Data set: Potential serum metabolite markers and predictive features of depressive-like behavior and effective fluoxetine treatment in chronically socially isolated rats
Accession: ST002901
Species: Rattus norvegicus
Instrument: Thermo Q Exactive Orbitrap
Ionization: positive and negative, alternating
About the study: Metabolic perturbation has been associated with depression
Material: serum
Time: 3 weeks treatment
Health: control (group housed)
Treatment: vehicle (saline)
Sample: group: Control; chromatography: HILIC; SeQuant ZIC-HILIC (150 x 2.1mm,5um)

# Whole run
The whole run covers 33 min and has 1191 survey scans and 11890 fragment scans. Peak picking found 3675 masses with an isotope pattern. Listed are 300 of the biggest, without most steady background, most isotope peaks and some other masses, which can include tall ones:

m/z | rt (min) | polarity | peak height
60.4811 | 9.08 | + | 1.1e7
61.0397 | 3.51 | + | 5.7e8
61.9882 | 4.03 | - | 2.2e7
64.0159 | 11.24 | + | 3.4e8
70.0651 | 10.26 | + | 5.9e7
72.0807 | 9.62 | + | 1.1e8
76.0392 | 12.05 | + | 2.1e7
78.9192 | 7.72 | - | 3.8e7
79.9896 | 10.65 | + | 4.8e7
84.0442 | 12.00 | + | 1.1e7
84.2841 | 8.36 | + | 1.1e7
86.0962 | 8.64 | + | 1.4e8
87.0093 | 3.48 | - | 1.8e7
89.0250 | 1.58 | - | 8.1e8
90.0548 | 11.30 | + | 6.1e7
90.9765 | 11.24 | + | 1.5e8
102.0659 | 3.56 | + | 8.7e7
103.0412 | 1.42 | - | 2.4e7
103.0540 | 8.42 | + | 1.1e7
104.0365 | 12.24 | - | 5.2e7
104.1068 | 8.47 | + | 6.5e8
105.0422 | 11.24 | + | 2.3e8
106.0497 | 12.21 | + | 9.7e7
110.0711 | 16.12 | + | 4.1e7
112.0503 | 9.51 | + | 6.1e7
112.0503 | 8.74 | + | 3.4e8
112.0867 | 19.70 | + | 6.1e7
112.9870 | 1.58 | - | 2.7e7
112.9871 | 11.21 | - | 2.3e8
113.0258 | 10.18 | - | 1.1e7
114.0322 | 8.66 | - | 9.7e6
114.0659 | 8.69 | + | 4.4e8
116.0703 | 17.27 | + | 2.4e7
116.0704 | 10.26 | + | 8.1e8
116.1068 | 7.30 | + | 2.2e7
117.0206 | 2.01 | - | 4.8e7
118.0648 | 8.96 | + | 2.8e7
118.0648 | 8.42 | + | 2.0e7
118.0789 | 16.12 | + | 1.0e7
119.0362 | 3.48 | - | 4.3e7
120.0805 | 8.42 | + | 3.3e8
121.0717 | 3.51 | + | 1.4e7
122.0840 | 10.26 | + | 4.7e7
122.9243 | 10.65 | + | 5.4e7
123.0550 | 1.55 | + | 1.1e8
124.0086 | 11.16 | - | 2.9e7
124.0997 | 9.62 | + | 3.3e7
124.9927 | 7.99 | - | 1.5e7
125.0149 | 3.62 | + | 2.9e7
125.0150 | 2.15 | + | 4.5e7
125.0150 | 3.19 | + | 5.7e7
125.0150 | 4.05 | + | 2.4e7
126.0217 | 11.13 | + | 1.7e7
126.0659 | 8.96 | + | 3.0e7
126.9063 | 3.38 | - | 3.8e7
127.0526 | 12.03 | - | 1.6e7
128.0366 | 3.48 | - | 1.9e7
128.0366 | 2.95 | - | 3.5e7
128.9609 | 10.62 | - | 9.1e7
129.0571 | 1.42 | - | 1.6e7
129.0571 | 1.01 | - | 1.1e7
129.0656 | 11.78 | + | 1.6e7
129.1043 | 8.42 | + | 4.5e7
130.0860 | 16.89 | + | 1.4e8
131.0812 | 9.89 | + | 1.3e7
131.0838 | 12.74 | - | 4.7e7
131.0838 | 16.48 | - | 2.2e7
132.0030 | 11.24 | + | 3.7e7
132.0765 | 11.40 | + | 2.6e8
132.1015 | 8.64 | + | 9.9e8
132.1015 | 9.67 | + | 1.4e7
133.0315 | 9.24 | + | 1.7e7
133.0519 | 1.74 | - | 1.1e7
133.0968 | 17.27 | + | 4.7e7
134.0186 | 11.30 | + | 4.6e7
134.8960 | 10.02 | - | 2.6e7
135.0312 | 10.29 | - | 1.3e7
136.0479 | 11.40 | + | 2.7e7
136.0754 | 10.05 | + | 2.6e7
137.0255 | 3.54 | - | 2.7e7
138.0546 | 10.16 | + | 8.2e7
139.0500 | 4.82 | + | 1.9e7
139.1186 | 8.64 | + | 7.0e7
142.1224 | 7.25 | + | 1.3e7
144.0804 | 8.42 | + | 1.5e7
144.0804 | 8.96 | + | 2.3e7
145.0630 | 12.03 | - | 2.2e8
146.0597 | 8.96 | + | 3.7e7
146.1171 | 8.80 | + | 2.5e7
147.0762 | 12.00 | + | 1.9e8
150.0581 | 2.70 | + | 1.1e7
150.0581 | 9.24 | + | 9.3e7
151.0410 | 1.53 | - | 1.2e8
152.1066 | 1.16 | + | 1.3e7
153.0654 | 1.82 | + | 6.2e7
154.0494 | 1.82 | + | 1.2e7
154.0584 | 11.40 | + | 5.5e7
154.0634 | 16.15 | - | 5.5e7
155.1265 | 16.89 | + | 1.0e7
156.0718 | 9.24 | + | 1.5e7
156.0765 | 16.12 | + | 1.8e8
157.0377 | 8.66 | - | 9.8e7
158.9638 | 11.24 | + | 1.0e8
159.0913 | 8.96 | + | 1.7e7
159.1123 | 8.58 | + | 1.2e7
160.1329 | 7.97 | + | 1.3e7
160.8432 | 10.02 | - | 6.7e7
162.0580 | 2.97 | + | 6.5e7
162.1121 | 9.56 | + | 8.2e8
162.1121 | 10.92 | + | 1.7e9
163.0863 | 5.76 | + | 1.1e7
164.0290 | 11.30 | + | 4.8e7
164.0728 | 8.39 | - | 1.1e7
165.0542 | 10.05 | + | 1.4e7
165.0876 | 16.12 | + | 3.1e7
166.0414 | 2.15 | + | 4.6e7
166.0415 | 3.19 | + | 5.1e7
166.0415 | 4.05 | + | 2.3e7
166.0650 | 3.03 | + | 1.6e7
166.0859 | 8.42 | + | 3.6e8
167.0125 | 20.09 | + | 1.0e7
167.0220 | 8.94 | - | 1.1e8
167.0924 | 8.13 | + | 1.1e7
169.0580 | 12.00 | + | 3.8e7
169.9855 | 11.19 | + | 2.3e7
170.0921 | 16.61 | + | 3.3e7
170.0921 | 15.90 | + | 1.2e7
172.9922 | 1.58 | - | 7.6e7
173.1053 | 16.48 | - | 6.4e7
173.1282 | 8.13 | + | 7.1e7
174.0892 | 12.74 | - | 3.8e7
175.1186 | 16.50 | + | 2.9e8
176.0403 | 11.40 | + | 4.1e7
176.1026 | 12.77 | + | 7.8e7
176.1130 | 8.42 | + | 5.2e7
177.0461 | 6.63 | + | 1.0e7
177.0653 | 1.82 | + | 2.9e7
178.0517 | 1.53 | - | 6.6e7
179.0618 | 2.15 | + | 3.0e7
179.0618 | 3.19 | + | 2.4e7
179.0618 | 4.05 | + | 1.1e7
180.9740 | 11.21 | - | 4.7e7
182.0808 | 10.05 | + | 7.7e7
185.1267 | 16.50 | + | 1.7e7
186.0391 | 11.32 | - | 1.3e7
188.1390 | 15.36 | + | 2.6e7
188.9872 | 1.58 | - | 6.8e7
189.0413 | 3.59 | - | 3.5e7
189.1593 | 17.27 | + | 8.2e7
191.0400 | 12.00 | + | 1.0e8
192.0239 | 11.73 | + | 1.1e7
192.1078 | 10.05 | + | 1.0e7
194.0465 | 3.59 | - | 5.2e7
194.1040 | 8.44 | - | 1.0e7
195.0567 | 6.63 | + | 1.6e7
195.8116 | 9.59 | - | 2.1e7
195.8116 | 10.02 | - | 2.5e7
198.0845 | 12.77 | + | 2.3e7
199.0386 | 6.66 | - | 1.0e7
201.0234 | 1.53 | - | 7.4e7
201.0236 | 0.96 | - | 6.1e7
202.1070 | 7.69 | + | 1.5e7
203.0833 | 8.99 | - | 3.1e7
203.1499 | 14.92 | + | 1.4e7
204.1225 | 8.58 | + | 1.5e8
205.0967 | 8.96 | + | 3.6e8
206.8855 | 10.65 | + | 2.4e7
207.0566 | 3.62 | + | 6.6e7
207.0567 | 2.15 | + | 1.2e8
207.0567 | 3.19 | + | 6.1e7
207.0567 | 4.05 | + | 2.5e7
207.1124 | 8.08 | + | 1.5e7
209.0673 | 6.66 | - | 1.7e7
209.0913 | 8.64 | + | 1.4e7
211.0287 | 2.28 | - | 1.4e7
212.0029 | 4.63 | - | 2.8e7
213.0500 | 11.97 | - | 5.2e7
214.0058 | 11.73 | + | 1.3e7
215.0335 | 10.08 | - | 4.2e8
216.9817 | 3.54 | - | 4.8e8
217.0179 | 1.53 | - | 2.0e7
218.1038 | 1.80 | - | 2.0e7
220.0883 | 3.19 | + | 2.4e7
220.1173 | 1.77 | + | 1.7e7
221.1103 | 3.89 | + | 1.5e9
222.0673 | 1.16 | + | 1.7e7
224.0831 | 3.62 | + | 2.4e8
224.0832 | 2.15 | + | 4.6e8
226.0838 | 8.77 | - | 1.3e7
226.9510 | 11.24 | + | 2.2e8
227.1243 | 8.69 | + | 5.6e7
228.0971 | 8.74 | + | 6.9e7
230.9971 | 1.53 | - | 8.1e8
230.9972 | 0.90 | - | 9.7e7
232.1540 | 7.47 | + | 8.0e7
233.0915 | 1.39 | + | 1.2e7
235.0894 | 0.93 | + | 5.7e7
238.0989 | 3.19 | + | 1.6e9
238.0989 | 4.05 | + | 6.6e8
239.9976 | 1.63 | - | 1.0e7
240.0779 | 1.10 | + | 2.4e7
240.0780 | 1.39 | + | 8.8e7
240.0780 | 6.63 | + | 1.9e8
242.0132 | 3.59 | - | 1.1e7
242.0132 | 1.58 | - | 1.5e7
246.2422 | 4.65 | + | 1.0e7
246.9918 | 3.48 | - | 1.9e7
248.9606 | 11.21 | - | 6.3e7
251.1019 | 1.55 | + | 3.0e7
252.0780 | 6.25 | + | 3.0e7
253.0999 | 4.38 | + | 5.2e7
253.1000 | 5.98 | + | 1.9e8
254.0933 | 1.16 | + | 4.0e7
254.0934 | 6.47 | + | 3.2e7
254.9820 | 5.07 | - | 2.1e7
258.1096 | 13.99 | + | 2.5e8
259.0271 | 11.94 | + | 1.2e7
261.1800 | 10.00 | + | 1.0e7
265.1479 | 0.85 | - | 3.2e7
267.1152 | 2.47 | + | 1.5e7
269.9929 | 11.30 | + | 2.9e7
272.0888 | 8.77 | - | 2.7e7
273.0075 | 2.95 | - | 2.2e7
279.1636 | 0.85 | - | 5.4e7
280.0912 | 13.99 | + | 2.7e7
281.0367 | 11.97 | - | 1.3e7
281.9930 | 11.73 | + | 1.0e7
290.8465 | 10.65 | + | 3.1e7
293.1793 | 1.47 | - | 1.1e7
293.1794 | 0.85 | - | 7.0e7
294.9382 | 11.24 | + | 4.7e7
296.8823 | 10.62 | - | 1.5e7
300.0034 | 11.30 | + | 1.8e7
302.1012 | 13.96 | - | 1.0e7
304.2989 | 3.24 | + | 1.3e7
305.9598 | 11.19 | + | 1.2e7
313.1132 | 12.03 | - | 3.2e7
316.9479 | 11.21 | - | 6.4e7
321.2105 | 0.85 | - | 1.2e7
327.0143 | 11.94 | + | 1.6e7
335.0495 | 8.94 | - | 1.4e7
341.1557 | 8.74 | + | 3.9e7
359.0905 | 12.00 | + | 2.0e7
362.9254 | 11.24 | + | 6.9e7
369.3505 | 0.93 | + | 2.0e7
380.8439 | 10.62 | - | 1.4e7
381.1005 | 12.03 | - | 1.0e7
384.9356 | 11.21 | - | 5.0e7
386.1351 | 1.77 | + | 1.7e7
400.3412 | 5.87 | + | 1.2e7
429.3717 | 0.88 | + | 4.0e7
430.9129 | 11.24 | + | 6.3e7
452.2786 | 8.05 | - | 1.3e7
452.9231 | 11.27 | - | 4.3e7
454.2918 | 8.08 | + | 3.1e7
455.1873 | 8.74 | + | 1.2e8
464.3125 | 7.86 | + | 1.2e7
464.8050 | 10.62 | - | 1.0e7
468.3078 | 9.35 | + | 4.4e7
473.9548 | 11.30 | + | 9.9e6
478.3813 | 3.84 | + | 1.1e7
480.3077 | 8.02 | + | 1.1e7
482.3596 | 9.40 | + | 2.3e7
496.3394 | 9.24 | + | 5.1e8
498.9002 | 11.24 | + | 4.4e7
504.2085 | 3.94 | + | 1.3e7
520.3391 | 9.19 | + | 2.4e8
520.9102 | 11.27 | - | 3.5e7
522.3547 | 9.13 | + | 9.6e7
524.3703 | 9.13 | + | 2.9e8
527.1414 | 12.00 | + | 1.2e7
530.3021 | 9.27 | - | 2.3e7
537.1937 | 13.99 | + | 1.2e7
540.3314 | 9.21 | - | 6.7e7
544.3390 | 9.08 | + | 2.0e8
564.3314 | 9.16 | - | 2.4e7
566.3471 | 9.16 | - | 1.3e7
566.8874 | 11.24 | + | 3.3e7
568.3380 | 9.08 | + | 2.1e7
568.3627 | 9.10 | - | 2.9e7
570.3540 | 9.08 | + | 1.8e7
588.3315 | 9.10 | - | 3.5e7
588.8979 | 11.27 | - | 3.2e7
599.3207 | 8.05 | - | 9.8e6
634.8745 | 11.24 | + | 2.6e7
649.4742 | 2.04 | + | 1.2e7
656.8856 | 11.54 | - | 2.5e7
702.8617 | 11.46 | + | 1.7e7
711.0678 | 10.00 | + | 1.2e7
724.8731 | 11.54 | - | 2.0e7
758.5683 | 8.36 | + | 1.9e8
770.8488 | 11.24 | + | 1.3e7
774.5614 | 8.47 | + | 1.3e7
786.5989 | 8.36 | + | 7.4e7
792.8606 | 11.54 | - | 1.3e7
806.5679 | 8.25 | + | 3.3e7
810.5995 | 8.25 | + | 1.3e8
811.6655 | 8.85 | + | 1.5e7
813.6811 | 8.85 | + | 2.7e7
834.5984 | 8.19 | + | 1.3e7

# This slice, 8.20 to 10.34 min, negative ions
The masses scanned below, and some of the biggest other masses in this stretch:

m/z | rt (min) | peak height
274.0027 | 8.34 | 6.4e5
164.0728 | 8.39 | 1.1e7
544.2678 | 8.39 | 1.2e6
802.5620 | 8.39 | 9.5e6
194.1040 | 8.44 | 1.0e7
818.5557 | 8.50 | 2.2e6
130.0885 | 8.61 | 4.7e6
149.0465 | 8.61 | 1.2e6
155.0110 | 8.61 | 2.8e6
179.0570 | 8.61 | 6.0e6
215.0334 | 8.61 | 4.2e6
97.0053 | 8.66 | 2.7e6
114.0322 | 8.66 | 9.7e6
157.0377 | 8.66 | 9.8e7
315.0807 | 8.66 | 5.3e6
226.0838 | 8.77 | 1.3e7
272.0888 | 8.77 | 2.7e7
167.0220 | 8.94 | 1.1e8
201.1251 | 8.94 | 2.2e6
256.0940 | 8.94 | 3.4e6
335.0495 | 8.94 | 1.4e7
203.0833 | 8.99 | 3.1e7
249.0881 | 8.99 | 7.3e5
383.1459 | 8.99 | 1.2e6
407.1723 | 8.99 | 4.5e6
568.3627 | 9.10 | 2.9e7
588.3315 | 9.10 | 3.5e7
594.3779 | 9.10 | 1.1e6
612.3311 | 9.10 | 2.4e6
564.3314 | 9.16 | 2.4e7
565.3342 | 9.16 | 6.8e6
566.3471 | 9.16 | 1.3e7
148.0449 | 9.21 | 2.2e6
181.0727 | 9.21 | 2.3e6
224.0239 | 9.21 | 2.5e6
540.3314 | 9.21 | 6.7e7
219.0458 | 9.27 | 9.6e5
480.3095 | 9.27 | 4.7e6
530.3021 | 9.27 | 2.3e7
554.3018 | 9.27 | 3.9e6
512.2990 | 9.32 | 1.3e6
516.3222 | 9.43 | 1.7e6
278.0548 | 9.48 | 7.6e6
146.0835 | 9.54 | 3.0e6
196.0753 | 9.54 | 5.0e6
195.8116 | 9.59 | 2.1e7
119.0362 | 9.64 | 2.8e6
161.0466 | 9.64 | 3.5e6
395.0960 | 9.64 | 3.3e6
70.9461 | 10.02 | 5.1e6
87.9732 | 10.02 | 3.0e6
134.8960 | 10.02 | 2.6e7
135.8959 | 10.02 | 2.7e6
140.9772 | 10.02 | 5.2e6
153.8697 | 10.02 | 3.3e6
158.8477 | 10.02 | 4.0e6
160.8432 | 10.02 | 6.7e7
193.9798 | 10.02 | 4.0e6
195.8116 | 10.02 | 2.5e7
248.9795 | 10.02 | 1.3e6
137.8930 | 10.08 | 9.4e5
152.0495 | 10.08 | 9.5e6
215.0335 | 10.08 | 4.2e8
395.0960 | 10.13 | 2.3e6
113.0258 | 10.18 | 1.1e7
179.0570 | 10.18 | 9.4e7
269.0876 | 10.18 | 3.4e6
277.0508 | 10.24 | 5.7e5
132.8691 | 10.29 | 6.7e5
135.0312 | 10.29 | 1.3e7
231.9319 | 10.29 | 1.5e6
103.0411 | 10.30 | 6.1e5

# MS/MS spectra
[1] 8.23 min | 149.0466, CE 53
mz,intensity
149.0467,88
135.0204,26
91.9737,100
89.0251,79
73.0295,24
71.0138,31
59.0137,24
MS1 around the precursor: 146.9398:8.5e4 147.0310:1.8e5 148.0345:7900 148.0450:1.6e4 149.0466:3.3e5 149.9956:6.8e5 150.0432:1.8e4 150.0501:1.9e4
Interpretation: Best ion formula, uncertain: C5H9O5-.
Peaks: m/z 59.0137 C2H3O2- loss of C3H6O3; m/z 71.0138 C3H3O2- loss of C2H6O3; m/z 73.0295 C3H5O2- loss of C2H4O3; m/z 89.0251 C3H5O3- loss of C2H4O2; m/z 149.0467 C5H9O5- (precursor)

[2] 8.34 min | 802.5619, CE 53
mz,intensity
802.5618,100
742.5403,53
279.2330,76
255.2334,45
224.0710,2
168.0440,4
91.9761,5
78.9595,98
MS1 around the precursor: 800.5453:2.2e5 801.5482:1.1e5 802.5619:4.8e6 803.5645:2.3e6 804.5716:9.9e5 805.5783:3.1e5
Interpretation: [M+HCOO]- of PC 16:0_18:2, C42H80NO8P (rule-based lipid annotation).
Peaks: m/z 78.9595 O3P-; m/z 255.2334 C16H31O2-; m/z 279.2330 C18H31O2-; m/z 742.5403 C41H77NO8P- loss of C2H4O2; m/z 802.5618 C43H81NO10P- (precursor)

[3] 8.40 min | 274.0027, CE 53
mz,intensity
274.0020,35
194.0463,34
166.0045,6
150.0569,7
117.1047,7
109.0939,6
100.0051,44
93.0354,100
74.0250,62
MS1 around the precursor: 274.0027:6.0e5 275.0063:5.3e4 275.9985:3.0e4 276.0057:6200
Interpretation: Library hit: 4-Hydroxyhippuric acid sulfate; C9H9NO7S; [M-H]-; O=C(O)CNC(=O)c1ccc(OS(=O)(=O)O)cc1.
Peaks: m/z 74.0250 C2H4NO2- glycinate; m/z 93.0354 C6H5O- loss of C3H3NO6S; m/z 100.0051 C3H2NO3- loss of C6H6O4S; m/z 150.0569 C8H8NO2- loss of CO5S; m/z 194.0463 C9H8NO4- loss of SO3; m/z 274.0020 C9H8NO7S- (precursor)

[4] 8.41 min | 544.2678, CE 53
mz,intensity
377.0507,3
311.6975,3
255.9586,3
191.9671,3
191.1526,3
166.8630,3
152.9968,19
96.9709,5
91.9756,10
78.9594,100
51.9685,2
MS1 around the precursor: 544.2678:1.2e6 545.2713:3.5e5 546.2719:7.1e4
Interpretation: C26H43NO9P-; most likely C26H44NO9P as [M-H]-. No structure assigned.
Peaks: m/z 78.9594 O3P-; m/z 96.9709 H2O4P-; m/z 152.9968 C3H6O5P-

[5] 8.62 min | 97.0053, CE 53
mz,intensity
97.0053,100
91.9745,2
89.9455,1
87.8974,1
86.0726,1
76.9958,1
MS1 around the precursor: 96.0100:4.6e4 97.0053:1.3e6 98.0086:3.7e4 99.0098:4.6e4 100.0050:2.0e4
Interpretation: Reads as inorganic or metal-containing ion.

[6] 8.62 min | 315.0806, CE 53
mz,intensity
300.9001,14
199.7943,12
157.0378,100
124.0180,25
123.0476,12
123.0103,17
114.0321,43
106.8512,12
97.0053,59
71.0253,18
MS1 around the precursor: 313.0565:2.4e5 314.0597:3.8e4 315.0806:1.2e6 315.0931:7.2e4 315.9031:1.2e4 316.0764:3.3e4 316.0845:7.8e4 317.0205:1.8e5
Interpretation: Composition C8H11N8O6-; not identified further.
Peaks: m/z 71.0253 C2H3N2O-; m/z 97.0053 C3HN2O2-; m/z 114.0321 C3H4N3O2-; m/z 157.0378 C4H5N4O3- loss of C4H6N4O3

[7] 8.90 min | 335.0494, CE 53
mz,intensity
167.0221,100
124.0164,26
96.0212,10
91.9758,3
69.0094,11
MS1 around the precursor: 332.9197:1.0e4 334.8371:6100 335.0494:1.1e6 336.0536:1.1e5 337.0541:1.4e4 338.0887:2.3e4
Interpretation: Composition C10H7N8O6-; not identified further.
Peaks: m/z 69.0094 C2HN2O-; m/z 96.0212 C3H2N3O-; m/z 124.0164 C4H2N3O2-; m/z 167.0221 C5H3N4O3- loss of C5H4N4O3

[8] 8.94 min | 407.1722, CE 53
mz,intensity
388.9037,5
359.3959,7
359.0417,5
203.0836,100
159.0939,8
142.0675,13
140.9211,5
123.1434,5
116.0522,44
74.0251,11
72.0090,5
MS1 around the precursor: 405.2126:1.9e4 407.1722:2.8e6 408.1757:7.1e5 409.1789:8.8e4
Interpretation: Composition C22H23N4O4-; not identified further.
Peaks: m/z 72.0090 C2H2NO2-; m/z 74.0251 C2H4NO2-; m/z 142.0675 C10H8N-; m/z 159.0939 C10H11N2-; m/z 203.0836 C11H11N2O2-

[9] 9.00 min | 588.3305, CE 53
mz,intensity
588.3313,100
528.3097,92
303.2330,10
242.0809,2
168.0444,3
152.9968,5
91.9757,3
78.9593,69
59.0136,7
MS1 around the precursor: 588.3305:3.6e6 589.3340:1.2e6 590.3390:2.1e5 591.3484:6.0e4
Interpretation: [M+HCOO]- of LPC 20:4, C28H50NO7P (rule-based lipid annotation).
Peaks: m/z 59.0136 C2H3O2-; m/z 78.9593 O3P-; m/z 152.9968 C3H6O5P-; m/z 303.2330 C20H31O2-; m/z 528.3097 C27H47NO7P- loss of C2H4O2; m/z 588.3313 C29H51NO9P- (precursor)

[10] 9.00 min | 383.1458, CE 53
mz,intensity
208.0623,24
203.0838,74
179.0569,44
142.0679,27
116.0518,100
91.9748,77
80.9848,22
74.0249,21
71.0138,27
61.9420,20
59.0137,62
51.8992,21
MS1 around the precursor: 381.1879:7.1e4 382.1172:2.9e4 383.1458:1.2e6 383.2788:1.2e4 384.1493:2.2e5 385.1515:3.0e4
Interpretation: Precursor loses C6H12O6 to 203.0838.

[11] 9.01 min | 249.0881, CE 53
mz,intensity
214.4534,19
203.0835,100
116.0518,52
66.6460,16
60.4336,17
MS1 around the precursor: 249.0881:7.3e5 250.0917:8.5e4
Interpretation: Composition C12H13N2O4-; not identified further. Class: Indoles and derivatives. This ion alone may not settle the call.
Peaks: m/z 116.0518 C8H6N- loss of C4H7NO4; m/z 203.0835 C11H11N2O2- loss of CH2O2

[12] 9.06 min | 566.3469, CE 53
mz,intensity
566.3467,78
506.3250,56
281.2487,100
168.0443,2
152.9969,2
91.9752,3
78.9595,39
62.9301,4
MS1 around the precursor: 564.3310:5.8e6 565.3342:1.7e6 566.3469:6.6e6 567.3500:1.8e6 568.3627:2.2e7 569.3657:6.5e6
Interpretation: LPC 18:1, C26H52NO7P, [M+HCOO]-; lysophosphatidylcholine by its class-specific fragments.
Peaks: m/z 78.9595 O3P-; m/z 281.2487 C18H33O2-; m/z 506.3250 C25H49NO7P- loss of C2H4O2; m/z 566.3467 C27H53NO9P- (precursor)

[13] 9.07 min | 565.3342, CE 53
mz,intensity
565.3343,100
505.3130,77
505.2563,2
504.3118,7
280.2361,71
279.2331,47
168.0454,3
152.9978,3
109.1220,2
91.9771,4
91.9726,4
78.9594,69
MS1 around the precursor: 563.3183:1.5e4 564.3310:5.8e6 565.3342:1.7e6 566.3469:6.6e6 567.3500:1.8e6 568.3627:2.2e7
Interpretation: Best ion formula, uncertain: C27H51NO9P-. The selected precursor is its M+1 isotope peak.

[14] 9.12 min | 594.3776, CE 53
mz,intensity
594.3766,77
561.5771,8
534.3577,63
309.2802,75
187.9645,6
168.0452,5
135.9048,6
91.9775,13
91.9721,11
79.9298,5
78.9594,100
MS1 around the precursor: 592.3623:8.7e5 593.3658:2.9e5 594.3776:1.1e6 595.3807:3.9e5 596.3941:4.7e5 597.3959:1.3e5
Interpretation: Lipid: LPC 20:1 (C28H56NO7P, [M+HCOO]-).
Peaks: m/z 78.9594 O3P-; m/z 168.0452 C11H6NO-; m/z 309.2802 C20H37O2-; m/z 534.3577 C27H53NO7P- loss of C2H4O2; m/z 594.3766 C29H57NO9P- (precursor)

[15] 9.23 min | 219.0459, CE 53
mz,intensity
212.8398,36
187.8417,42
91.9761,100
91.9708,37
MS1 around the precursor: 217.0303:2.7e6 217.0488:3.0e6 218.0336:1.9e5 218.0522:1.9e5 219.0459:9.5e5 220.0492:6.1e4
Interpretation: Reads as inorganic or metal-containing ion.

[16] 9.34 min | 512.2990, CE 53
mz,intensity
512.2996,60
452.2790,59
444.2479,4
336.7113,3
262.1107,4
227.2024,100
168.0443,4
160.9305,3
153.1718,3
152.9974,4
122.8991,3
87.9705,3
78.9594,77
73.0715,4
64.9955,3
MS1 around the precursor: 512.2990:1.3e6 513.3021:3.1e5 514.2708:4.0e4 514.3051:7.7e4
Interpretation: LPC 14:0, C22H46NO7P, [M+HCOO]-; lysophosphatidylcholine by its class-specific fragments.
Peaks: m/z 78.9594 O3P-; m/z 227.2024 C14H27O2-; m/z 452.2790 C21H43NO7P- loss of C2H4O2; m/z 512.2996 C23H47NO9P- (precursor)

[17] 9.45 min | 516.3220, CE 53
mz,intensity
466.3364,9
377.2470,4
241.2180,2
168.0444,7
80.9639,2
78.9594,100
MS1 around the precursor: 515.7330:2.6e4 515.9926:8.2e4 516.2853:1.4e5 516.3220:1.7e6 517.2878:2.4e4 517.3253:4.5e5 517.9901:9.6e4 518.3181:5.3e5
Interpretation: Candidate ion formulas, none certain: C24H52ClNO6P-, score 0.23.

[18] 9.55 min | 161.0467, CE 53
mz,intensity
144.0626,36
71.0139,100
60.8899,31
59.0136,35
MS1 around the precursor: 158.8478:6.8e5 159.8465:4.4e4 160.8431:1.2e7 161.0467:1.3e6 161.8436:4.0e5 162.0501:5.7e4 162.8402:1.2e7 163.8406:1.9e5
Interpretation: Best ion formula, uncertain: C7H5N4O-. The spectrum may be mixed.

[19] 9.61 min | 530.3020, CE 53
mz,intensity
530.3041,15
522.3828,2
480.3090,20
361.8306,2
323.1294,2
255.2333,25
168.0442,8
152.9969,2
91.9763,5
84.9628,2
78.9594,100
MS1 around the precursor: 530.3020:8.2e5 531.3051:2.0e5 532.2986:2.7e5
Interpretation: Probably LPC 16:0, C24H50NO7P, as [M+Cl]-.
Peaks: m/z 255.2333 C16H31O2-; m/z 530.3041 C24H50ClNO7P- (precursor)

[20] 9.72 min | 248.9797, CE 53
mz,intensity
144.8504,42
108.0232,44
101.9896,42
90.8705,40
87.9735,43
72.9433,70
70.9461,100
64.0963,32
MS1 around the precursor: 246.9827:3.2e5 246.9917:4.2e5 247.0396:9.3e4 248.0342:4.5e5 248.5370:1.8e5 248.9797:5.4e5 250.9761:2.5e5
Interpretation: Reads as inorganic or metal-containing ion.

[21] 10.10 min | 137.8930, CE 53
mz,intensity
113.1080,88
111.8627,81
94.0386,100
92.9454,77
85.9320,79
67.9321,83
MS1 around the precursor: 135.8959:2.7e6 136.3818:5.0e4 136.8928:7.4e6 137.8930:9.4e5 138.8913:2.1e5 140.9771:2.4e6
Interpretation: Reads as inorganic or metal-containing ion.

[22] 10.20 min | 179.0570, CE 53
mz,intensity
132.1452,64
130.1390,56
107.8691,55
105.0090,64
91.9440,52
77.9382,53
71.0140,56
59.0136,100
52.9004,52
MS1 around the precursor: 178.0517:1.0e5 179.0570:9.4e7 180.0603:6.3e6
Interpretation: C7H7N4O2-; most likely C7H8N4O2 as [M-H]-. No structure assigned. Much of the strong signal is not assigned to this ion.

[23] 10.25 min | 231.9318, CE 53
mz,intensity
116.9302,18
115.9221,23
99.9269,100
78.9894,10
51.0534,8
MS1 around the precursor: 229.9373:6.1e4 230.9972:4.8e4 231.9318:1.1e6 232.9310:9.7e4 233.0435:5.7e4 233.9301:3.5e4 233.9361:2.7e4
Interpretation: Reads as inorganic or metal-containing ion.

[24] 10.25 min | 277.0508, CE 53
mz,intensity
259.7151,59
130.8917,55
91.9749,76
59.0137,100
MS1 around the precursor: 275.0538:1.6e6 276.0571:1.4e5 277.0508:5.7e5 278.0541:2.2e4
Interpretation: Reads as inorganic or metal-containing ion.

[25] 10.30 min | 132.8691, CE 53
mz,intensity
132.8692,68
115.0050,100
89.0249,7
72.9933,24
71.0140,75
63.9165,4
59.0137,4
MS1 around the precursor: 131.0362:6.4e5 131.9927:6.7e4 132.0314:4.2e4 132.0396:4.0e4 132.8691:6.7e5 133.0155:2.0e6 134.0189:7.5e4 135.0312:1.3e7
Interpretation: No confident match or formula. The spectrum may be mixed.

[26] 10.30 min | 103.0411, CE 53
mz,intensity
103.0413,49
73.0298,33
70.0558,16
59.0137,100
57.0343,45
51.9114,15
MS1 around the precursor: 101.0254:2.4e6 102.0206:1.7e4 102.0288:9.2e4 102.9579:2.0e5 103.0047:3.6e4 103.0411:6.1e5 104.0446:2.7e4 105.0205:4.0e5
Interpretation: Precursor loses CH2O to 73.0298.

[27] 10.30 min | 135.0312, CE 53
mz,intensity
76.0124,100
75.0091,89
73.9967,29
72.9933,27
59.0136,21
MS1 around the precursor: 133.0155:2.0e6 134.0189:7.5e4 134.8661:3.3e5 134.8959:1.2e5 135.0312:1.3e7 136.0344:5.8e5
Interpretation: Best ion formula, uncertain: C4H7O5-.
Peaks: m/z 59.0136 C2H3O2- loss of C2H4O3; m/z 72.9933 C2HO3- loss of C2H6O2; m/z 75.0091 C2H3O3- loss of C2H4O2

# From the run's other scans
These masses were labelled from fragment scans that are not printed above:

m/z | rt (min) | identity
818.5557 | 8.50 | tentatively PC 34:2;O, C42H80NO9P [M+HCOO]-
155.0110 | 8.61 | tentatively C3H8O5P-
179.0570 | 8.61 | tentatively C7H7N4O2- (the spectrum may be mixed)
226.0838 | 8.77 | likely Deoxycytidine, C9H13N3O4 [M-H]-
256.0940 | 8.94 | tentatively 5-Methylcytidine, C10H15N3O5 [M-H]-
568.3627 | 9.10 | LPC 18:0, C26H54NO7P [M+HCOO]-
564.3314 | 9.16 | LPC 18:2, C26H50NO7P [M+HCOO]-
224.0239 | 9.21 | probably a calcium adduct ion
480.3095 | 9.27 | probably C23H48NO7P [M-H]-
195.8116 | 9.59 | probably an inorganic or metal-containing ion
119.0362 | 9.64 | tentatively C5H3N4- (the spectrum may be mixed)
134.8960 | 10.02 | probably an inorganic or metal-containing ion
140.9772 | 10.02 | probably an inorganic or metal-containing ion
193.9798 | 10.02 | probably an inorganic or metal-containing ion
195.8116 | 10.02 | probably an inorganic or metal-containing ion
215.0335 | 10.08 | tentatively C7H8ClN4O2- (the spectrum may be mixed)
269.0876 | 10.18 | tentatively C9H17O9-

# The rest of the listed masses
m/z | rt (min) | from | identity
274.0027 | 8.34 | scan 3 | putatively 4-Hydroxyhippuric acid sulfate, C9H9NO7S [M-H]-
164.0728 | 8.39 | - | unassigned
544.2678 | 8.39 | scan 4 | probably C26H44NO9P [M-H]-
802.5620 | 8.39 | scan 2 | PC 16:0_18:2, C42H80NO8P [M+HCOO]-
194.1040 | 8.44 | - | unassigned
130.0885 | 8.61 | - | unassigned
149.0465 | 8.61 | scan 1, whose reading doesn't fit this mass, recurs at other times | unassigned (perhaps background, or a peak's tail)
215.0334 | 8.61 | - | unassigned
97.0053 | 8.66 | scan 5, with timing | probably an in-source fragment of the molecule that gives 315.0807 (C8H11N8O6-)
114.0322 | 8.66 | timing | probably an in-source fragment of the molecule that gives 315.0807 (C8H11N8O6-)
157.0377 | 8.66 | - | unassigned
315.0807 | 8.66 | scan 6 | C8H11N8O6-
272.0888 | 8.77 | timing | probably [M+HCOO]- of the molecule that gives 226.0838 (likely Deoxycytidine)
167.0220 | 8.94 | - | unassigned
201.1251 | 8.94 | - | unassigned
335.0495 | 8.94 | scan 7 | C10H7N8O6-
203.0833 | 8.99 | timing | probably [M-H]- of the molecule that gives 249.0881 (C11H12N2O2)
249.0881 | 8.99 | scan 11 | probably C12H13N2O4-, which with 203.0833 and 407.1723 fits [M+HCOO]- of C11H12N2O2
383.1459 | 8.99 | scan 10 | unassigned
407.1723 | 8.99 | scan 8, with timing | probably [2M-H]- of the molecule that gives 249.0881 (C11H12N2O2)
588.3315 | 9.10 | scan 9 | LPC 20:4, C28H50NO7P [M+HCOO]-
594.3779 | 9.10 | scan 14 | LPC 20:1, C28H56NO7P [M+HCOO]-
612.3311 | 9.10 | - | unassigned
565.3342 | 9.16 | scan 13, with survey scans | probably an isotope peak of 564.3314
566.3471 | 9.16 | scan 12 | LPC 18:1, C26H52NO7P [M+HCOO]-
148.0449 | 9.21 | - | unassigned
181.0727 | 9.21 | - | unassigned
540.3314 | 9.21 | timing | probably [M+HCOO]- of the molecule that gives 530.3021 (likely LPC 16:0)
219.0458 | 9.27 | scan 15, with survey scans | probably an isotope peak of 217.0487
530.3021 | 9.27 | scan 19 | likely LPC 16:0, C24H50NO7P [M+Cl]-
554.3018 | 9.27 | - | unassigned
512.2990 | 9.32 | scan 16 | LPC 14:0, C22H46NO7P [M+HCOO]-
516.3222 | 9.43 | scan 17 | unassigned
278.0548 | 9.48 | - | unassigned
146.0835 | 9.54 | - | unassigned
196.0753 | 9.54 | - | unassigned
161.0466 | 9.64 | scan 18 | tentatively C7H5N4O- (the spectrum may be mixed)
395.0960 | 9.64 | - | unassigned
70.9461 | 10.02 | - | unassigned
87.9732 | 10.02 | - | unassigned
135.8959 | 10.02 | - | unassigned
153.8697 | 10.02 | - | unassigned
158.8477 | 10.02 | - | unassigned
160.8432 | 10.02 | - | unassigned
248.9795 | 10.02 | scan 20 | probably an inorganic or metal-containing ion
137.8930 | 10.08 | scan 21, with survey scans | probably an isotope peak of 135.8959
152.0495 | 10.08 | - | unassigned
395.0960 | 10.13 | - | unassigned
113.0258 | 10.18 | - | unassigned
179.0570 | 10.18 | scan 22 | probably C7H8N4O2 [M-H]- (the spectrum may be mixed)
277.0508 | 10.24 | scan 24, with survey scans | probably an isotope peak of 275.0538
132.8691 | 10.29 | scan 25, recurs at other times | unassigned (perhaps background, or a peak's tail)
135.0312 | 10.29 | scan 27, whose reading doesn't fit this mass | unassigned
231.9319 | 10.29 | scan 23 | probably an inorganic or metal-containing ion
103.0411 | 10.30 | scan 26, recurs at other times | unassigned (perhaps background, or a peak's tail)

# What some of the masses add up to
- At 8.77 min, 2 masses probably come from one molecule, likely Deoxycytidine (C9H13N3O4): 226.0838 [M-H]- and 272.0888 [M+HCOO]-.
- At 8.99 min, 3 masses probably come from one molecule, C11H12N2O2: 249.0881 [M+HCOO]-, 203.0833 [M-H]- and 407.1723 [2M-H]-.
- At 9.27 min, 2 masses probably come from one molecule, likely LPC 16:0 (C24H50NO7P): 530.3021 [M+Cl]- and 540.3314 [M+HCOO]-.